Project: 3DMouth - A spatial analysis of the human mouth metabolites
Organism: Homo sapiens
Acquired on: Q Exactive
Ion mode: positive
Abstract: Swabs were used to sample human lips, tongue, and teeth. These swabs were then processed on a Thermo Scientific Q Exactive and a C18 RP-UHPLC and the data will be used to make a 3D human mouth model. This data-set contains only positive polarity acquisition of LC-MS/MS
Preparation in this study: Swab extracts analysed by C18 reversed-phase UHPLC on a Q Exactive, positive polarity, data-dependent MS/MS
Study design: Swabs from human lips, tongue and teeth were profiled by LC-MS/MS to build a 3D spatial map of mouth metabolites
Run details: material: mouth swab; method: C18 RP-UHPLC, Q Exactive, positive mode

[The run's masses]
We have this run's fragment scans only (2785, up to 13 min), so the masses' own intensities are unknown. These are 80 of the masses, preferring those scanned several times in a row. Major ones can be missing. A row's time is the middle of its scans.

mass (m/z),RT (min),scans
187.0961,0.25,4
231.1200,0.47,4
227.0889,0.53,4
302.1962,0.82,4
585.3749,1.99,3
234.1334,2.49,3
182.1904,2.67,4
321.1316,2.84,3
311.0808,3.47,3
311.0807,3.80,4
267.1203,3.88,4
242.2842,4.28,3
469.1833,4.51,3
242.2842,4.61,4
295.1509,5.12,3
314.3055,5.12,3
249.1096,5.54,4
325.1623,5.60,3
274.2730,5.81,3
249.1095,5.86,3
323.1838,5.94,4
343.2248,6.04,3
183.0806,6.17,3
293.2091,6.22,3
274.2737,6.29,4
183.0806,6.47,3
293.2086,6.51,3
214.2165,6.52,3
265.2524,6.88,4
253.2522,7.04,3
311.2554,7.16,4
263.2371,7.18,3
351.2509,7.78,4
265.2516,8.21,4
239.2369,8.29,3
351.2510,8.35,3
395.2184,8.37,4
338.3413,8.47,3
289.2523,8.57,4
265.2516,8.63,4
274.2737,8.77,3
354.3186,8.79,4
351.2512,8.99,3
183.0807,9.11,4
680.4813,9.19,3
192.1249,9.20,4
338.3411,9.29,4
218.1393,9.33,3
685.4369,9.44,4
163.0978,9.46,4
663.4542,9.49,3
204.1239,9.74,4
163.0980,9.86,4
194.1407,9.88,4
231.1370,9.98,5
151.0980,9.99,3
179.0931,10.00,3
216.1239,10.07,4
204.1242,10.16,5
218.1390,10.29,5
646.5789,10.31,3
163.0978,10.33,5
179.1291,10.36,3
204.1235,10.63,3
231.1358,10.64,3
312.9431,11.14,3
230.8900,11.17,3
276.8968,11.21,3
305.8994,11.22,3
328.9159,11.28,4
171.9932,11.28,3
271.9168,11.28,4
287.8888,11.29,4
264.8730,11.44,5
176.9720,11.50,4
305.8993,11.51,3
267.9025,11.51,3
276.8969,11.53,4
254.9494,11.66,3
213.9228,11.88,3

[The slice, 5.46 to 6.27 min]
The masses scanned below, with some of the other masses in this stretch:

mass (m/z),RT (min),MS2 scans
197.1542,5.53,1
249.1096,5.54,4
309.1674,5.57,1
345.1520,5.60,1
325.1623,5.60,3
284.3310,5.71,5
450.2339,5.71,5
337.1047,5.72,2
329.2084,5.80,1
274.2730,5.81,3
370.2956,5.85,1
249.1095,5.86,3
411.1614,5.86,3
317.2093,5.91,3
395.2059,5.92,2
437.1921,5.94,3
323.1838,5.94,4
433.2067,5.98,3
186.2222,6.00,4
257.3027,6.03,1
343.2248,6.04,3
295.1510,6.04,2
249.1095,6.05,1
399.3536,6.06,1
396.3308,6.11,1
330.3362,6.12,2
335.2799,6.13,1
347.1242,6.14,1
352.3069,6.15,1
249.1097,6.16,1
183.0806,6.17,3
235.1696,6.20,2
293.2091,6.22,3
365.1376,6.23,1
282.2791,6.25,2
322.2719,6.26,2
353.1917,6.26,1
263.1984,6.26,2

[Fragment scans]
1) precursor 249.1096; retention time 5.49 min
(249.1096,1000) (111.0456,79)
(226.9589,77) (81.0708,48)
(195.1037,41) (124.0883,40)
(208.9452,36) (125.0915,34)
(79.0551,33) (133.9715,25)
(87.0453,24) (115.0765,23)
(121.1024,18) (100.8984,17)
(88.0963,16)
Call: Ion formula probably C12H18NaO4+. A better scan would help confirm this.
Fragment ions:
- 79.0551 = C6H7+
- 81.0708 = C6H9+
- 87.0453 = C4H7O2+
- 111.0456 = C6H7O2+
- 115.0765 = C6H11O2+
- 121.1024 = C9H13+
- 195.1037 = C11H15O3+
- 249.1096 = C12H18NaO4+ (precursor)

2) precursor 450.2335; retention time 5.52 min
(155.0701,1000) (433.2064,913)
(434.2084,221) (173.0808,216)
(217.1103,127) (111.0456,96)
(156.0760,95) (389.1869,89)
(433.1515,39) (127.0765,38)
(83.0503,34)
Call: [M+NH4]+ of C20H32O10, probably 1,4,7,14,17,20-hexaoxacyclohexacosane-8,13,21,26-tetrone, O=C1CCCCC(=O)OCCOCCOC(=O)CCCCC(=O)OCCOCCO1. Likely class: Carboxylic acids and derivatives.
Fragment ions:
- 111.0456 = C6H7O2+
- 155.0701 = C8H11O3+
- 173.0808 = C8H13O4+
- 217.1103 = C13H15NO2+•
- 433.2064 = C20H33O10+
Structure candidates for C20H32O10 [M+NH4]+, most likely first:
- 73% 1,4,7,14,17,20-hexaoxacyclohexacosane-8,13,21,26-tetrone, O=C1CCCCC(=O)OCCOCCOC(=O)CCCCC(=O)OCCOCCO1
- 27% not listed

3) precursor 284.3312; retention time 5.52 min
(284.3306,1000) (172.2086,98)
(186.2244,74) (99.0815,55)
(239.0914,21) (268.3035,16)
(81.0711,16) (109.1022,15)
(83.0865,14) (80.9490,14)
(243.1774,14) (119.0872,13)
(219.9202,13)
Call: The ion is C19H42N+. A better scan would help confirm this.

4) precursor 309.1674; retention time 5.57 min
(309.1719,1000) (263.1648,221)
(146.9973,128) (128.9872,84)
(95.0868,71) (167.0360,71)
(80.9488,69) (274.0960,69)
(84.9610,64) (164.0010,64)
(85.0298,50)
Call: Fragments with one fitting formula: 95.0868 C7H11+, 85.0298 C4H5O2+.

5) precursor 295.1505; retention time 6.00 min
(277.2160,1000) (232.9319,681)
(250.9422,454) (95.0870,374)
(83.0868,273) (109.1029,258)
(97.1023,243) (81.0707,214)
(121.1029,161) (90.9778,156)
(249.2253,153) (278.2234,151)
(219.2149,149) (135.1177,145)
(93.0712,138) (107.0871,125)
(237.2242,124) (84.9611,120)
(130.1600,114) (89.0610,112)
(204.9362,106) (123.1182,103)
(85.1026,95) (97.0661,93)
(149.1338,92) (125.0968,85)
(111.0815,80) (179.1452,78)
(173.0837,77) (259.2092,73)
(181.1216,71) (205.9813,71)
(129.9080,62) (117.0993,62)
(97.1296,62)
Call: Fragments with one fitting formula: 149.1338 C11H17+, 135.1177 C10H15+, 130.1600 C8H20N+, 123.1182 C9H15+, 121.1029 C9H13+, 111.0815 C7H11O+, 109.1029 C8H13+, 107.0871 C8H11+, 97.1023 C7H13+, 97.0661 C6H9O+, 95.0870 C7H11+, 93.0712 C7H9+, 89.0610 C4H9O2+, 85.1026 C6H13+, 83.0868 C6H11+, 81.0707 C6H9+.

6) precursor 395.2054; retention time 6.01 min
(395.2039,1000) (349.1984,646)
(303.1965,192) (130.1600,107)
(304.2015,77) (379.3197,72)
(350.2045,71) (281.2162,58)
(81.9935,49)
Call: Ion formula probably C19H32NaO7+.
Fragment ions:
- 349.1984 = C18H30NaO5+
- 395.2039 = C19H32NaO7+ (precursor)

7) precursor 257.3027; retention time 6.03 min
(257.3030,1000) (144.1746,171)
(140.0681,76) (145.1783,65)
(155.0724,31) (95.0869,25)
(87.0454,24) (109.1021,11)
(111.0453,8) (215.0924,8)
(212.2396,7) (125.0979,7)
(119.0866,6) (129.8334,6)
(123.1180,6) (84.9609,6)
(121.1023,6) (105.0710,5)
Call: Ion formula probably C17H38N+. The selected precursor is its M+1 isotope peak.

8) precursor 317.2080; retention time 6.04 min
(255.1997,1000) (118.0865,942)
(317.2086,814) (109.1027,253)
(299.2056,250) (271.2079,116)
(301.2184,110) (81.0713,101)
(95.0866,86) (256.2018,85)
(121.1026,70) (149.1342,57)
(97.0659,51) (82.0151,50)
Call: Ion formula probably C18H30NaO3+. Another ion of the same compound would help confirm this. Some main peaks are unassigned, so the spectrum may be mixed.

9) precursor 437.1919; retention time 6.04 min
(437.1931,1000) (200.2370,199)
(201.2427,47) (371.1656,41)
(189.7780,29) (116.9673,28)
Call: Ion formula probably C24H30NaO6+. A better scan would help confirm this.

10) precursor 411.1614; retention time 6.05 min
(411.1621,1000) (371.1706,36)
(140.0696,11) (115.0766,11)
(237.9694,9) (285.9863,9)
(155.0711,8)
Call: [M+Na]+ of C18H28O9; best candidate, uncertain: 1,4,7,14,17-pentaoxacyclotricosane-8,13,18,23-tetrone, O=C1CCCCC(=O)OCCOC(=O)CCCCC(=O)OCCOCCO1. Likely class: Carboxylic acids and derivatives. Another ion of the same compound would help confirm this.
Fragment ions:
- 115.0766 = C6H11O2+
- 155.0711 = C8H11O3+
- 411.1621 = C18H28NaO9+ (precursor)

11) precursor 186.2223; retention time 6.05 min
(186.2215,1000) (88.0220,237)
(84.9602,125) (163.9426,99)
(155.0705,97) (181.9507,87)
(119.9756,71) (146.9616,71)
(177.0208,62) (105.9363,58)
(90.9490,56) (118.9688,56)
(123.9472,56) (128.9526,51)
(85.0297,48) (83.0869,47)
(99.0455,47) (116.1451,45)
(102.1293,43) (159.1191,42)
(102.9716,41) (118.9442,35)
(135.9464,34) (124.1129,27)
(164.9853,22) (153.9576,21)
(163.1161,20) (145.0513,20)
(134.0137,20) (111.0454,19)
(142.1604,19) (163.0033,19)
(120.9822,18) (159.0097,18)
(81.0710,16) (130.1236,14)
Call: Ion formula probably C12H28N+. The call may need more than this one scan.

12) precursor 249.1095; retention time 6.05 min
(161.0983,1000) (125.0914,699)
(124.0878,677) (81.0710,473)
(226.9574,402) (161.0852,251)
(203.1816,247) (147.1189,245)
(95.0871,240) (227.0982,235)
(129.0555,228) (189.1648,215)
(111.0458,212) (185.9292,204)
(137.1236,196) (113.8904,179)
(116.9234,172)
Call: Fragments with one fitting formula: 111.0458 C6H7O2+, 95.0871 C7H11+, 81.0710 C6H9+.

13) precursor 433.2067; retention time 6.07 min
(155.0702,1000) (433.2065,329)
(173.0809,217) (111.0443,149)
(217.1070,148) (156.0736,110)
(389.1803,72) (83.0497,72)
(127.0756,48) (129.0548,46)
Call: [M+H]+ of C20H32O10; best candidate, uncertain: 1,4,7,14,17,20-hexaoxacyclohexacosane-8,13,21,26-tetrone, O=C1CCCCC(=O)OCCOCCOC(=O)CCCCC(=O)OCCOCCO1.
Fragment ions:
- 83.0497 = C5H7O+
- 111.0443 = C6H7O2+
- 127.0756 = C7H11O2+
- 129.0548 = C6H9O3+
- 155.0702 = C8H11O3+
- 173.0809 = C8H13O4+
- 217.1070 = C10H17O5+
- 389.1803 = C18H29O9+
- 433.2065 = C20H33O10+ (precursor)
Structure candidates for C20H32O10 [M+H]+, most likely first:
- 67% 1,4,7,14,17,20-hexaoxacyclohexacosane-8,13,21,26-tetrone, O=C1CCCCC(=O)OCCOCCOC(=O)CCCCC(=O)OCCOCCO1
- 33% not listed

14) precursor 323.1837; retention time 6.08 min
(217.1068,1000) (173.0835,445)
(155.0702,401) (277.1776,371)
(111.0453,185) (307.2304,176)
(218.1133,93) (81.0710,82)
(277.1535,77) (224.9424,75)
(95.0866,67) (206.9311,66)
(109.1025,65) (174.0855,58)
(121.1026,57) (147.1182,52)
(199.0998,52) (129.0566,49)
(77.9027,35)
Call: Mass differences fit CH2O2 to 277.1776. Fragments with one fitting formula: 147.1182 C11H15+, 121.1026 C9H13+, 111.0453 C6H7O2+, 109.1025 C8H13+, 95.0866 C7H11+, 81.0710 C6H9+. Formula candidates: C13H27N2O7+, score 0.09.

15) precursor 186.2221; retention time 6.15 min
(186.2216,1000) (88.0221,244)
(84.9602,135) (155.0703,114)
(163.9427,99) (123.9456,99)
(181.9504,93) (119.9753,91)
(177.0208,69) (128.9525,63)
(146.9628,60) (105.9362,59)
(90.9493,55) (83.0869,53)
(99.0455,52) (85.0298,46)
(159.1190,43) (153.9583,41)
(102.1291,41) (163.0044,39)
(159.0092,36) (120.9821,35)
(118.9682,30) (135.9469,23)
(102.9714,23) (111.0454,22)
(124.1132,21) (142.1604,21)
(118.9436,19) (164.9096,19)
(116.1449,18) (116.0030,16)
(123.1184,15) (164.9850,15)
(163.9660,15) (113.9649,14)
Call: The ion is C12H28N+. May be an in-source fragment.

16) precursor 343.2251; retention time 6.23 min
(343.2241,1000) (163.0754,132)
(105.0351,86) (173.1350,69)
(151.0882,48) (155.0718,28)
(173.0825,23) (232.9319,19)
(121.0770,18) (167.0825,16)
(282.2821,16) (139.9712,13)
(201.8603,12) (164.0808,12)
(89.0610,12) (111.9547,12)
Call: [M+Na]+ of C20H32O3, probably Grindelic acid, CC1=CCC2C(C)(C)CCCC2(C)C12CCC(C)(CC(=O)O)O2. A better scan would help confirm this.
Fragment ions:
- 105.0351 = C7H5O+
- 155.0718 = C8H11O3+
- 163.0754 = C10H11O2+
- 343.2241 = C20H32NaO3+ (precursor)
Structure candidates for C20H32O3 [M+Na]+, most likely first:
- 74% Grindelic acid, CC1=CCC2C(C)(C)CCCC2(C)C12CCC(C)(CC(=O)O)O2
- 26% not listed

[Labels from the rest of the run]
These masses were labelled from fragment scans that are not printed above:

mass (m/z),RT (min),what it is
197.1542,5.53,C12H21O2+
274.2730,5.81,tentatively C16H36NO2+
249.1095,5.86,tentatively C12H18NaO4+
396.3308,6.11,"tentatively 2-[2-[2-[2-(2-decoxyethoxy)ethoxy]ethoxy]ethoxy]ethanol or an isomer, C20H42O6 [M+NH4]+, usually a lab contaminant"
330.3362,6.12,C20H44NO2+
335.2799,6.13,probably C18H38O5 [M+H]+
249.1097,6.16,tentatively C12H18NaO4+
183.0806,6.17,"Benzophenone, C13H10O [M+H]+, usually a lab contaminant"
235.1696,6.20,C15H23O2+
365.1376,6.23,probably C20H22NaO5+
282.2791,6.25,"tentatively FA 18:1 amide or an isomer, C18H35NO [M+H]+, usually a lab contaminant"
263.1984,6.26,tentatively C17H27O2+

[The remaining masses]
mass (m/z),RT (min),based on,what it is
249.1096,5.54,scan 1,tentatively C12H18NaO4+
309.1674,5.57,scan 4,not assigned
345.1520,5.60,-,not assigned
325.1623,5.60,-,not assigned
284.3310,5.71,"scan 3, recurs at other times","probably C19H42N+ (perhaps background, or a peak's tail)"
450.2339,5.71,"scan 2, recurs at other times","likely 1,4,7,14,17,20-hexaoxacyclohexacosane-8,13,21,26-tetrone, C20H32O10 [M+NH4]+, usually a lab contaminant (perhaps background, or a peak's tail)"
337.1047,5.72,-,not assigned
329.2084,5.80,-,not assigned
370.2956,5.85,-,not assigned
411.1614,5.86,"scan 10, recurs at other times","tentatively 1,4,7,14,17-pentaoxacyclotricosane-8,13,18,23-tetrone, C18H28O9 [M+Na]+, usually a lab contaminant (perhaps background, or a peak's tail)"
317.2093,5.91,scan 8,tentatively C18H30NaO3+ (the spectrum may be mixed)
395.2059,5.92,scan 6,tentatively C19H32NaO7+
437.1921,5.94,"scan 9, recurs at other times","tentatively C24H30NaO6+ (perhaps background, or a peak's tail)"
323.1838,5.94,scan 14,not assigned
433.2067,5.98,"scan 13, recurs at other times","tentatively 1,4,7,14,17,20-hexaoxacyclohexacosane-8,13,21,26-tetrone, C20H32O10 [M+H]+, usually a lab contaminant (perhaps background, or a peak's tail)"
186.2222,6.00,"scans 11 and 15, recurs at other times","tentatively C12H28N+ (perhaps background, or a peak's tail)"
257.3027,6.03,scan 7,perhaps an isotope peak of C17H38N+
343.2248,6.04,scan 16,"likely Grindelic acid, C20H32O3 [M+Na]+"
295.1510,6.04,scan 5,not assigned
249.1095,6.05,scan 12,not assigned
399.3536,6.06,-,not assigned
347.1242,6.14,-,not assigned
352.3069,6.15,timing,probably [M+NH4]+ of the molecule that gives 335.2799 (C18H38O5)
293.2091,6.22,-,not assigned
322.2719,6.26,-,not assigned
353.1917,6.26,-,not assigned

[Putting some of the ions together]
- At 6.13 min, 2 masses probably come from one molecule, C18H38O5: 335.2799 [M+H]+ and 352.3069 [M+NH4]+.